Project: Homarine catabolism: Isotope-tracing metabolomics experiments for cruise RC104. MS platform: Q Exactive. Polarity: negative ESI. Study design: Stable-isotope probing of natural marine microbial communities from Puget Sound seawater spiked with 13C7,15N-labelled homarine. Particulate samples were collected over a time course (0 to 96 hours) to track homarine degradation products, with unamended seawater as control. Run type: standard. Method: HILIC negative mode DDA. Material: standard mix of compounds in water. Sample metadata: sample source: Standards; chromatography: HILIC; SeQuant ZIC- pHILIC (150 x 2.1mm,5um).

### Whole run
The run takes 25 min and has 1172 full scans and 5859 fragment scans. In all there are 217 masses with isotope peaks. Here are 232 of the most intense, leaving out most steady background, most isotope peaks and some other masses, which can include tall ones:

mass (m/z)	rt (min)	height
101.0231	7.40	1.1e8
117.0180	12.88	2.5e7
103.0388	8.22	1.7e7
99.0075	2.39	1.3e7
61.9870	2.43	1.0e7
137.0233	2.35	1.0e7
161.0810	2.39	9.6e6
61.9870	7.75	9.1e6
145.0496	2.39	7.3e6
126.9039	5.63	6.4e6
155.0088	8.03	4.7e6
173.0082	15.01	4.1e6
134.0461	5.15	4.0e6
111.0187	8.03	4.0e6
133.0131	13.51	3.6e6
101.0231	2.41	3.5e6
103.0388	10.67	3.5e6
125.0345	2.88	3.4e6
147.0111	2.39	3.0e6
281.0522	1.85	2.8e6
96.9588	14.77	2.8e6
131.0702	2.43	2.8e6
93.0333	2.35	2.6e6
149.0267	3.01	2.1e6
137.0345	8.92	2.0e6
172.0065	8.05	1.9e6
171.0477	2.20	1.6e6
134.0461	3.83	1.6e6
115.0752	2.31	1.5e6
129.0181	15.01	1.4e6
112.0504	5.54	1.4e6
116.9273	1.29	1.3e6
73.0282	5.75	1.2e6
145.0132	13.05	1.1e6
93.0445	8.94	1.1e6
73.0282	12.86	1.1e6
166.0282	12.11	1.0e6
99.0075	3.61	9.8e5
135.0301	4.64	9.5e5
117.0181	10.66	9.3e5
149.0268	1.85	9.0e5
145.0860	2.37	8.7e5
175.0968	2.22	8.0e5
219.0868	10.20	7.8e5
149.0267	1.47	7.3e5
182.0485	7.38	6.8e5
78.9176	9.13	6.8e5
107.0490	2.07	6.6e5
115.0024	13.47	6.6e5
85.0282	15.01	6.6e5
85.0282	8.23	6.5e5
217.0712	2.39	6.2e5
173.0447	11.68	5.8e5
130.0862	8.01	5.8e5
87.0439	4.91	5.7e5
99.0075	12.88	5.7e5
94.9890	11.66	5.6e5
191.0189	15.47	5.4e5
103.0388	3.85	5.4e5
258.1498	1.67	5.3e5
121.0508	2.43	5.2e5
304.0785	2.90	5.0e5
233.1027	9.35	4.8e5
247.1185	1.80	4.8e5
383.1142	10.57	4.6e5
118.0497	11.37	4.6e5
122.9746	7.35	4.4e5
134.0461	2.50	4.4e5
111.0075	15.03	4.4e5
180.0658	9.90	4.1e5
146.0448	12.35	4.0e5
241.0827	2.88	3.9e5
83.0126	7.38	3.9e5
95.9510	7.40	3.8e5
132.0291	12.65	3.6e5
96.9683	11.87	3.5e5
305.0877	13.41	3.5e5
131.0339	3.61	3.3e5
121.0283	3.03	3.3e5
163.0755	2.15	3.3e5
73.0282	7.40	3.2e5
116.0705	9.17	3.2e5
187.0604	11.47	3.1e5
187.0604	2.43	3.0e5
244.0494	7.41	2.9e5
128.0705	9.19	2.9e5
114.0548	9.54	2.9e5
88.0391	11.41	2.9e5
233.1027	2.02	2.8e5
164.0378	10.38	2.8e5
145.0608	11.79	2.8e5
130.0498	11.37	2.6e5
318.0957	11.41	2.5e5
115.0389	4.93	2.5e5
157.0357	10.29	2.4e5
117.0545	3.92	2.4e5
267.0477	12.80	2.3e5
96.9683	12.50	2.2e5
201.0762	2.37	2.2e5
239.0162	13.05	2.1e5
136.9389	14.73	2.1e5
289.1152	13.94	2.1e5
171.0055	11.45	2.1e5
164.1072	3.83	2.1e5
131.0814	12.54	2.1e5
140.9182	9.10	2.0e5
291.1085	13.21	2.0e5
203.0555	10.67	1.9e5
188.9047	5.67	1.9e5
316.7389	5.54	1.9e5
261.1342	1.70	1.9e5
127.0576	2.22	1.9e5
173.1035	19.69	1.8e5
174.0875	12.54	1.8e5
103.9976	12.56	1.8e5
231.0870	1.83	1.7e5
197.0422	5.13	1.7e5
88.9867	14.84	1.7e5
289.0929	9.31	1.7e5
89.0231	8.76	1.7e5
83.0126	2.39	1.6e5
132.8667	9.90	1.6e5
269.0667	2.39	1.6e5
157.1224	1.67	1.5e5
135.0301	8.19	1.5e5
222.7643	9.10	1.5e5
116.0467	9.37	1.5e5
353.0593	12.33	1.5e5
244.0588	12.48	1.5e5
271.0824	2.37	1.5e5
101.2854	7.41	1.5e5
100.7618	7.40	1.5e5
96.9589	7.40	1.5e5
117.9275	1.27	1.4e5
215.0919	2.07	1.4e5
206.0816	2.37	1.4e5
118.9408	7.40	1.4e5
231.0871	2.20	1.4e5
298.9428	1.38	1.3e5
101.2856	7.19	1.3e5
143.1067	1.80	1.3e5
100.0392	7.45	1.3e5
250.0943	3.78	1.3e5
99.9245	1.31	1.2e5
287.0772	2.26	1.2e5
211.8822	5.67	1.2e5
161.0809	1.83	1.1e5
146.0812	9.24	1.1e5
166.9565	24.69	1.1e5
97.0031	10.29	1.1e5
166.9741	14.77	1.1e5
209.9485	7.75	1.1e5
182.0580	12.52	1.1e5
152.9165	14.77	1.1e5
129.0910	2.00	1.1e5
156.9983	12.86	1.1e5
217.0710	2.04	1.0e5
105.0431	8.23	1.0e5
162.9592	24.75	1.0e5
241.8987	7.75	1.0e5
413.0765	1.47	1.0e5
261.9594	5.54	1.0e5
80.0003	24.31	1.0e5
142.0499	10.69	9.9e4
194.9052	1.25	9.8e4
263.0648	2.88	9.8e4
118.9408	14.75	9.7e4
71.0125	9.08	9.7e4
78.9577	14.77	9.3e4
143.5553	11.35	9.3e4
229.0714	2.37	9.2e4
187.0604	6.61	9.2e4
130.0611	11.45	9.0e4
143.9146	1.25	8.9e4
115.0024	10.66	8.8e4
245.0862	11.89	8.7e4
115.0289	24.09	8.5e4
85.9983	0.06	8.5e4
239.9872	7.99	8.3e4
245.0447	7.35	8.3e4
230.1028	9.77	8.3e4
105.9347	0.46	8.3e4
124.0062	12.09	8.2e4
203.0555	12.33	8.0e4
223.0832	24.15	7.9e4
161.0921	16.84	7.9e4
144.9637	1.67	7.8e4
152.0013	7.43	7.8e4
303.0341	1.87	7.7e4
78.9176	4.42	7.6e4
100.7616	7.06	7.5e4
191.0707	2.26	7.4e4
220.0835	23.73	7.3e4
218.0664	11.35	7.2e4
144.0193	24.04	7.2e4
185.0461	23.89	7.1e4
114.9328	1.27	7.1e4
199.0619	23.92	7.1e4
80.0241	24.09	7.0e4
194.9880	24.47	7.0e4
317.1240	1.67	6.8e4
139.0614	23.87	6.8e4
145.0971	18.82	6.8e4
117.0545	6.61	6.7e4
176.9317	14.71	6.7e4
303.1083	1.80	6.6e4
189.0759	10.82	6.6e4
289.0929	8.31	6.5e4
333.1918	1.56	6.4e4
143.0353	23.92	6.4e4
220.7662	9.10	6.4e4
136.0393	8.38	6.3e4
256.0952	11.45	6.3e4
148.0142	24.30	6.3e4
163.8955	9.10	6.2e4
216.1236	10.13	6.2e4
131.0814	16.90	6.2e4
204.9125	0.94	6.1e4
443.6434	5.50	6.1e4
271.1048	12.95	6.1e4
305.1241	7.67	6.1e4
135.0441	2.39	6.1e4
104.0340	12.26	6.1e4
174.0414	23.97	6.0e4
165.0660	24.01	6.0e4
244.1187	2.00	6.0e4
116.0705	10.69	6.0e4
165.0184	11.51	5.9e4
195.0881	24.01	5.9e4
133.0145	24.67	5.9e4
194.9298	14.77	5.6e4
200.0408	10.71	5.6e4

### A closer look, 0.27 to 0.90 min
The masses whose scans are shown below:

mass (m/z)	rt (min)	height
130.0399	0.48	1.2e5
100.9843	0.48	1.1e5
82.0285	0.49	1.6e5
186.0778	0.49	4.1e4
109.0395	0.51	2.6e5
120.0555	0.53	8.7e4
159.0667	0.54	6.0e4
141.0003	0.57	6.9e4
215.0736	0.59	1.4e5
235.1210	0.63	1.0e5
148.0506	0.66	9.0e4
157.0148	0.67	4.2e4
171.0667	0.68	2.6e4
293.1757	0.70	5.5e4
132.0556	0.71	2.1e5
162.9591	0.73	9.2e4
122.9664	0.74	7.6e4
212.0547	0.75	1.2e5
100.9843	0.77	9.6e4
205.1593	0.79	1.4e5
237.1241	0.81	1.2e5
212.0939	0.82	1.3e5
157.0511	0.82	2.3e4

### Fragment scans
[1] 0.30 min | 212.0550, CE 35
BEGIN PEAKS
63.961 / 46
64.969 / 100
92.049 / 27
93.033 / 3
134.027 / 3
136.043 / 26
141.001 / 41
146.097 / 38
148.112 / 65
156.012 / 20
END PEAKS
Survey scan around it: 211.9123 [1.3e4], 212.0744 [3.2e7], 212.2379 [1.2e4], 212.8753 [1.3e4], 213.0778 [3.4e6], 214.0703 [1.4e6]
Ion formula probably C9H10NO5-. This spectrum alone may not be enough to confirm it. The spectrum may be mixed.

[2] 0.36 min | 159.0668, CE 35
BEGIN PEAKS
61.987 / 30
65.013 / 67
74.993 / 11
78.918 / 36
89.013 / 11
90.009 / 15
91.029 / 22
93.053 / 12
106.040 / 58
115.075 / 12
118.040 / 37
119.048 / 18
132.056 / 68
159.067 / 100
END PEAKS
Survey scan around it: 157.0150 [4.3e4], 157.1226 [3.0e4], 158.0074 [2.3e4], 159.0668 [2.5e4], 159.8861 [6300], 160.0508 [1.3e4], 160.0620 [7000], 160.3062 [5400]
The ion is C8H7N4-.

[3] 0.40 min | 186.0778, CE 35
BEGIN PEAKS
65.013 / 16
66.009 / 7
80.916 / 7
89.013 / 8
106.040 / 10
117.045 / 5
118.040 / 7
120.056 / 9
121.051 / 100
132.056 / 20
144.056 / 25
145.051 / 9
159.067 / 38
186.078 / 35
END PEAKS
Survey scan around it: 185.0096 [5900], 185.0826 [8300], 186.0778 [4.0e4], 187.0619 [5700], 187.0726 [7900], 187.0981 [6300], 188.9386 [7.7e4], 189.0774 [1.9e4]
Ion C9H8N5-, likely [M-H]- of C9H9N5; structure open.

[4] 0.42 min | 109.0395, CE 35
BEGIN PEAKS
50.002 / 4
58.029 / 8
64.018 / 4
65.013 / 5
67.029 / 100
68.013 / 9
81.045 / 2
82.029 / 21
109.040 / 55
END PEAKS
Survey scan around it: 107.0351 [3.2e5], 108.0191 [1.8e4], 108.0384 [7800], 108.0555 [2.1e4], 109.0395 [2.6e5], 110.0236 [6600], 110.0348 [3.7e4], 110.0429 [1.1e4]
Losses from the precursor: HCN to 82.029, C2H2O to 67.029. Low-mass fragments fit 82.029 C4H4NO-, 68.013 C3H2NO-, 67.029 C3H3N2-.

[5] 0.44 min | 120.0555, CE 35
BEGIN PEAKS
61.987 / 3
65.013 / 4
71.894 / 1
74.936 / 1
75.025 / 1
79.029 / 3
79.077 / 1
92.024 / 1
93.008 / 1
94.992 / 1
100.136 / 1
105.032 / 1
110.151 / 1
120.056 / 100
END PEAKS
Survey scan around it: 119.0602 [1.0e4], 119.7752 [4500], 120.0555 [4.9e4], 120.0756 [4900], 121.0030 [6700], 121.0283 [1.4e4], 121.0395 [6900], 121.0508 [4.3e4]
Losses from the precursor: C2H4 to 92.024. Low-mass fragments fit 79.029 C4H3N2-.

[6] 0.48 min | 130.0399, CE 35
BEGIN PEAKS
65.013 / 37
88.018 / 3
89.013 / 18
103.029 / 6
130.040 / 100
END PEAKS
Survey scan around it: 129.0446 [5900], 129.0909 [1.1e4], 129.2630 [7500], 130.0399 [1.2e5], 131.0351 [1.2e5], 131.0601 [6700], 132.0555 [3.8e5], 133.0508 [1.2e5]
Ion C7H4N3-, likely [M-H]- of C7H5N3; structure open.
Structure candidates for C7H5N3 [M-H]-, most likely first:
2-methylprop-1-ene-1,1,3-tricarbonitrile, CC(CC#N)=C(C#N)C#N 26%
2-(1,3-dihydropyrrol-2-ylidene)propanedinitrile, N#CC(C#N)=C1CC=CN1 4%
Cc1[nH]c(C#N)cc1C#N (in silico) 3%
(4-iminocyclohexa-2,5-dien-1-ylidene)cyanamide, N#CN=C1C=CC(=N)C=C1 3%
other 64%

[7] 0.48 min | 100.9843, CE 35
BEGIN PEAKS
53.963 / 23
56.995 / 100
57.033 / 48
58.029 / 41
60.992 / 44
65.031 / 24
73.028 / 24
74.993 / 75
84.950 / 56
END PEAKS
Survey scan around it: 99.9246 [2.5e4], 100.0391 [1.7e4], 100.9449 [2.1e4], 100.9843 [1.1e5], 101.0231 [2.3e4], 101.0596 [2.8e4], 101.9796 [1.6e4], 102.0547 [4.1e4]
Losses from the precursor: CO2 to 56.995.

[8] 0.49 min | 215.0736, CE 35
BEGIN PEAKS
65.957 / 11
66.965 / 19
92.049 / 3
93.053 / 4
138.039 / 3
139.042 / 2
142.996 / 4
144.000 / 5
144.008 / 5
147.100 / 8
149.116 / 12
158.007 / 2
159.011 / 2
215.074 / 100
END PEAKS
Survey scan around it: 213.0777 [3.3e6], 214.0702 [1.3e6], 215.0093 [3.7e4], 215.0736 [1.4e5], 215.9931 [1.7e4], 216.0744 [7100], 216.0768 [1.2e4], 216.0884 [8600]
No confident match or formula.

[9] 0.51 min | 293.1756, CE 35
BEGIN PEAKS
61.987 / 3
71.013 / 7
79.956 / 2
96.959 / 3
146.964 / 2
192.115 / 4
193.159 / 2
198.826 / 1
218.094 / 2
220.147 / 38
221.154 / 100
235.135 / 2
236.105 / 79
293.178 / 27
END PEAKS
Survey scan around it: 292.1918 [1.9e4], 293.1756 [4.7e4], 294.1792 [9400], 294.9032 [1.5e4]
The ion is C17H25O4-. This scan alone may not settle the call.

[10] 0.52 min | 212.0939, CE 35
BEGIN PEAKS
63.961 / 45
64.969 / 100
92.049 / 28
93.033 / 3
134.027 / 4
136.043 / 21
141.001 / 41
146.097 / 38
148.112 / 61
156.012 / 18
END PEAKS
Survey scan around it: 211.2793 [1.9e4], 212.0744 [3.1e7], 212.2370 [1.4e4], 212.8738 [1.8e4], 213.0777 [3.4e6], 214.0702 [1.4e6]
Low-mass fragments fit 148.112 C10H14N-, 146.097 C10H12N-, 92.049 C6H6N-. The spectrum may be mixed.

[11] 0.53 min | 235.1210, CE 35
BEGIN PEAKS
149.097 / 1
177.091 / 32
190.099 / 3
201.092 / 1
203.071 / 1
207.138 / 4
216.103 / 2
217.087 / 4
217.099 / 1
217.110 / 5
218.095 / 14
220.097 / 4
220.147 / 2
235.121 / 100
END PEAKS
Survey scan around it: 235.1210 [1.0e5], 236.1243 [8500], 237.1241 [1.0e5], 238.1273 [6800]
Candidate ion formulas, none certain: C10H20ClN2O2-, score 0.22.

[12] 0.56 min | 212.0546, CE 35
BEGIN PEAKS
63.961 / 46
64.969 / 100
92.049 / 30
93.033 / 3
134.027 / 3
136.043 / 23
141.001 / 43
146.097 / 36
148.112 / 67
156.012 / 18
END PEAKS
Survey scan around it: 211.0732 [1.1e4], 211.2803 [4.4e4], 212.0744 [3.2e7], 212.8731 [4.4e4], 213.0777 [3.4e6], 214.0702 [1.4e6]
Ion formula probably C9H10NO5-. This spectrum alone may not be enough to confirm it. The spectrum may be mixed.

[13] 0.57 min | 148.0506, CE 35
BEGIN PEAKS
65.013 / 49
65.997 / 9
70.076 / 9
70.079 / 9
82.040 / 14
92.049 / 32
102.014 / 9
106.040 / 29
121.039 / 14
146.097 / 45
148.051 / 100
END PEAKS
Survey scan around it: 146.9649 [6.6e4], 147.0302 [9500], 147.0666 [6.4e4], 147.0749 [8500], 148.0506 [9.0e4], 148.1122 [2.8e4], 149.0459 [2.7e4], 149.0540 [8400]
Losses from the precursor: HCN to 121.039, C2H2O to 106.040. Low-mass fragments fit 92.049 C6H6N-.

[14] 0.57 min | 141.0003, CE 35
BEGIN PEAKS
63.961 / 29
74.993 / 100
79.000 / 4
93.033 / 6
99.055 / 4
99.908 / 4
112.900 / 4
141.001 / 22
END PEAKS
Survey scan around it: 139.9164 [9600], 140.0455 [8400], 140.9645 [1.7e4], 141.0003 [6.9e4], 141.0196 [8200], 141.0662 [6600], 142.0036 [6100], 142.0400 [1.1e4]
Ion formula probably C6H5O2S-. This scan alone may not settle the call. Much of the strong signal is not assigned to this ion.

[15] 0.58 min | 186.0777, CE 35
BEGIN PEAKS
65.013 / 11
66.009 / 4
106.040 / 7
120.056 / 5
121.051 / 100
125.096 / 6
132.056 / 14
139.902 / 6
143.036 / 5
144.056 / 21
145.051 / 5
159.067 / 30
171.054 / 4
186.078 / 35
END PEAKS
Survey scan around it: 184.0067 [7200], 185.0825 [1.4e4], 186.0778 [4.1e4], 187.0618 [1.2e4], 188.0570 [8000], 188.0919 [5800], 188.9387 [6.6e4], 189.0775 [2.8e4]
Ion C9H8N5-, likely [M-H]- of C9H9N5; structure open.

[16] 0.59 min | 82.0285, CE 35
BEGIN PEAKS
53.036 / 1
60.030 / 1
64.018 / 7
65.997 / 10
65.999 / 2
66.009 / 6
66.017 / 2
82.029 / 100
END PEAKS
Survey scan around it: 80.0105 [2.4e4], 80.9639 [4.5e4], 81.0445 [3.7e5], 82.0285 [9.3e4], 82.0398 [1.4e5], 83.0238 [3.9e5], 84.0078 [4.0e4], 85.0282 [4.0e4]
Losses from the precursor: H2O to 64.018. Low-mass fragments fit 64.018 C4H2N-. The spectrum may be mixed.

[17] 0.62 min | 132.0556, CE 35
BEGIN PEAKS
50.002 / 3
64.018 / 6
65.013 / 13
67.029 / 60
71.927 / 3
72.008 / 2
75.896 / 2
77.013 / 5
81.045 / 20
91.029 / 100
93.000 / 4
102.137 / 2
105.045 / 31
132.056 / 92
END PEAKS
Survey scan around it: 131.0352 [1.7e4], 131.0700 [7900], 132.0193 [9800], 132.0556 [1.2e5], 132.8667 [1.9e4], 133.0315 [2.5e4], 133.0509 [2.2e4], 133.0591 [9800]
Ion formula probably C7H6N3-. This spectrum alone may not be enough to confirm it.

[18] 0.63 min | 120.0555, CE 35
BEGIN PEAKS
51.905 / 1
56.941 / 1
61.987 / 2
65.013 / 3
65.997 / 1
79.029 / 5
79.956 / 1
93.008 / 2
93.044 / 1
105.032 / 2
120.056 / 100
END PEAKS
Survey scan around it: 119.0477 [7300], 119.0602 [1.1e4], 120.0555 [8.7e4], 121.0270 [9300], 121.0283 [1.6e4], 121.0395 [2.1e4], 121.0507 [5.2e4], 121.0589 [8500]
Losses from the precursor: HCN to 93.044. Low-mass fragments fit 93.044 C5H5N2-, 79.029 C4H3N2-.

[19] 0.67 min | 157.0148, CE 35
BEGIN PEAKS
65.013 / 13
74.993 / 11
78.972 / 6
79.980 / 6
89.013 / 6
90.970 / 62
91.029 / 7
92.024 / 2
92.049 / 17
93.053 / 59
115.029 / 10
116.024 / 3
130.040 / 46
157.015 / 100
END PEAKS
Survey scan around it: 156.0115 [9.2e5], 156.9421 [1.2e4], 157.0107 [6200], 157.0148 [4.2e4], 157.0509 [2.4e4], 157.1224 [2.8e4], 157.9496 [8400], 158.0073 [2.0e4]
Low-mass fragments fit 92.049 C6H6N-, 91.029 C5H3N2-. The spectrum may be mixed.

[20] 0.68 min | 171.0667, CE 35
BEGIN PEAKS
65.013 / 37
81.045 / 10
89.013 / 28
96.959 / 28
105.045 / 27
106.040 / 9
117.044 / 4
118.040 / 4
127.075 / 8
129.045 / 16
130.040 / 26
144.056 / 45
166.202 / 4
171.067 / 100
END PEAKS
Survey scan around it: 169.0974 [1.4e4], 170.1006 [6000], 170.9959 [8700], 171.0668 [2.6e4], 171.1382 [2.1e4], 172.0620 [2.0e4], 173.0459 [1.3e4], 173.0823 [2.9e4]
The ion is C9H7N4-. May be an in-source fragment.

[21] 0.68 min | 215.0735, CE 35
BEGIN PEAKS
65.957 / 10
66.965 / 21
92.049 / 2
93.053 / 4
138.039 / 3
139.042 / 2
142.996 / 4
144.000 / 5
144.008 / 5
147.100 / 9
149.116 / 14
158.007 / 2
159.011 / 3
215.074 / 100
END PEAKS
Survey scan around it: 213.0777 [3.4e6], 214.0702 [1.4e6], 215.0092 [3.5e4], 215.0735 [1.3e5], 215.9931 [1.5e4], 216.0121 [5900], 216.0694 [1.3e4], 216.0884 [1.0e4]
Unassigned.

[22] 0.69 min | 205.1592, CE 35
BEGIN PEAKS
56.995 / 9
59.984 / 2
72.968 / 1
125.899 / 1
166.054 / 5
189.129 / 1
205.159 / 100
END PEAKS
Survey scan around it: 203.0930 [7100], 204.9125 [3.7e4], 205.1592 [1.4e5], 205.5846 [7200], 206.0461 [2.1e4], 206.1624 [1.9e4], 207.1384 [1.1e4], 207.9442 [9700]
Ion formula probably C14H21O-. May be an in-source fragment.

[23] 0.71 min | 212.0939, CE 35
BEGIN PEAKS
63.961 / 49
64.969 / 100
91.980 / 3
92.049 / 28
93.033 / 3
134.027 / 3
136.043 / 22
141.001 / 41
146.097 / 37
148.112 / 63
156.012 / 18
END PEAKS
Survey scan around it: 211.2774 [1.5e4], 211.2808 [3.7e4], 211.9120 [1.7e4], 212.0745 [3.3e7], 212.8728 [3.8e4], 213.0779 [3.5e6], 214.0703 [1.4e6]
Low-mass fragments fit 148.112 C10H14N-, 146.097 C10H12N-, 92.049 C6H6N-. The spectrum may be mixed.

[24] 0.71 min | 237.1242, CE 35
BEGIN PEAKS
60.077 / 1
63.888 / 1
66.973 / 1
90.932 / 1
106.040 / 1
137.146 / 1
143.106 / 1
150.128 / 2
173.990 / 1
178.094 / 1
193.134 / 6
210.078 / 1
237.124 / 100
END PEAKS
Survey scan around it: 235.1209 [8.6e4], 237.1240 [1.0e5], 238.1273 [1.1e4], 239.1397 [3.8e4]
Ion formula probably C12H17N2O3-.

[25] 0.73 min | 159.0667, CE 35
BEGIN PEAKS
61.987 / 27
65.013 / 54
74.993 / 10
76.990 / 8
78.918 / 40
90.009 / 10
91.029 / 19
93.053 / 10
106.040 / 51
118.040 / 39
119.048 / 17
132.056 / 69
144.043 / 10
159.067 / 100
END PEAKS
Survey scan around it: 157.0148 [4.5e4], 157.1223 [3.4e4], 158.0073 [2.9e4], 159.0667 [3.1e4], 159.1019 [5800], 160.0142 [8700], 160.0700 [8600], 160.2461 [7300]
Losses from the precursor: HCN to 132.056. Low-mass fragments fit 91.029 C5H3N2-.

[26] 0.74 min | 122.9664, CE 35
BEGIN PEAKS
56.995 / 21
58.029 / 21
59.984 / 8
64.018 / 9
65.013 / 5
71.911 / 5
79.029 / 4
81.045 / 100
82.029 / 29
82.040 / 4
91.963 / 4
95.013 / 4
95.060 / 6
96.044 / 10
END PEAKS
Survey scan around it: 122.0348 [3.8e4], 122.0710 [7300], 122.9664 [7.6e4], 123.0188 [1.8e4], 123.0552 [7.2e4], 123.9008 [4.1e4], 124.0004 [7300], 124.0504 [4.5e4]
No confident match or formula. The spectrum may be mixed.

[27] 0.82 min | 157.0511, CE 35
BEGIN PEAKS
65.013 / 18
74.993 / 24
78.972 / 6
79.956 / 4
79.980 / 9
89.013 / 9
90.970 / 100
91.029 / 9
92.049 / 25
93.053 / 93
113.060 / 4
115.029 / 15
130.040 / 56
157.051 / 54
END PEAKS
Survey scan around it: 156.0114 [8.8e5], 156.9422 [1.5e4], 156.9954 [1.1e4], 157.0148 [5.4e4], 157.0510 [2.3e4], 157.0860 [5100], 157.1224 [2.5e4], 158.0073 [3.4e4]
Ion formula probably C8H5N4-. Another ion of the same compound would help confirm this. The spectrum may be mixed.

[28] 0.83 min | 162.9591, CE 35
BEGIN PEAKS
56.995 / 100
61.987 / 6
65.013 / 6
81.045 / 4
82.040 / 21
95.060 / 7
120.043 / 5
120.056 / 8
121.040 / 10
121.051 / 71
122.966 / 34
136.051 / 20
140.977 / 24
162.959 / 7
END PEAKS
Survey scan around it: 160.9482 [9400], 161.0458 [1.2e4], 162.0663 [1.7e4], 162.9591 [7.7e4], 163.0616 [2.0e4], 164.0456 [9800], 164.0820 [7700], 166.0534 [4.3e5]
Unknown.

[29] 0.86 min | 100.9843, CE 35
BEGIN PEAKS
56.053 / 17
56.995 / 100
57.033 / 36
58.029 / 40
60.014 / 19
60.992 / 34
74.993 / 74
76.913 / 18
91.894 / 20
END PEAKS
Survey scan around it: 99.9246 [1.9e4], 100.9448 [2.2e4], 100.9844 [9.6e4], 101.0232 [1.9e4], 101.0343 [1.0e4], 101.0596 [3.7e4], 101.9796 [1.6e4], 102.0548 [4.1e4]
Losses from the precursor: CO2 to 56.995.

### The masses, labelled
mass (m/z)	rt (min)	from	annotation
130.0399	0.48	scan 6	probably C7H5N3 [M-H]-
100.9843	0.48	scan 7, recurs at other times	unlabelled (perhaps background, or a peak's tail)
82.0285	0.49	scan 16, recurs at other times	unlabelled (perhaps background, or a peak's tail)
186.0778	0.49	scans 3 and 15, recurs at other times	probably C9H9N5 [M-H]- (perhaps background, or a peak's tail)
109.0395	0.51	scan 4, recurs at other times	unlabelled (perhaps background, or a peak's tail)
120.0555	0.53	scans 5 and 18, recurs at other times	unlabelled (perhaps background, or a peak's tail)
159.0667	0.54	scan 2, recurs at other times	C8H7N4- (perhaps background, or a peak's tail)
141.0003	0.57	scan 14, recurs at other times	tentatively C6H5O2S- (the spectrum may be mixed) (perhaps background, or a peak's tail)
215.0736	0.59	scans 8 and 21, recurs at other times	unlabelled (perhaps background, or a peak's tail)
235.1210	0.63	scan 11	unlabelled
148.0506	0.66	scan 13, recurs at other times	unlabelled (perhaps background, or a peak's tail)
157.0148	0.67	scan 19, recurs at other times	unlabelled (perhaps background, or a peak's tail)
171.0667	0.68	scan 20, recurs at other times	probably C9H7N4- (perhaps background, or a peak's tail)
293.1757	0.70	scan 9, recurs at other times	probably C17H25O4- (perhaps background, or a peak's tail)
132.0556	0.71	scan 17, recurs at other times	tentatively C7H6N3- (perhaps background, or a peak's tail)
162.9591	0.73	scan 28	unlabelled
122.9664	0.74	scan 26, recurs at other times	unlabelled (perhaps background, or a peak's tail)
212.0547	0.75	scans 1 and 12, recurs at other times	tentatively C9H10NO5- (the spectrum may be mixed) (perhaps background, or a peak's tail)
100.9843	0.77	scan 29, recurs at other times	unlabelled (perhaps background, or a peak's tail)
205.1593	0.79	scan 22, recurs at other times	tentatively C14H21O- (perhaps background, or a peak's tail)
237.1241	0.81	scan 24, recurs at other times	tentatively C12H17N2O3- (perhaps background, or a peak's tail)
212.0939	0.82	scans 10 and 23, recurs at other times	unlabelled (perhaps background, or a peak's tail)
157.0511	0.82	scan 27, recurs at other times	tentatively C8H5N4- (the spectrum may be mixed) (perhaps background, or a peak's tail)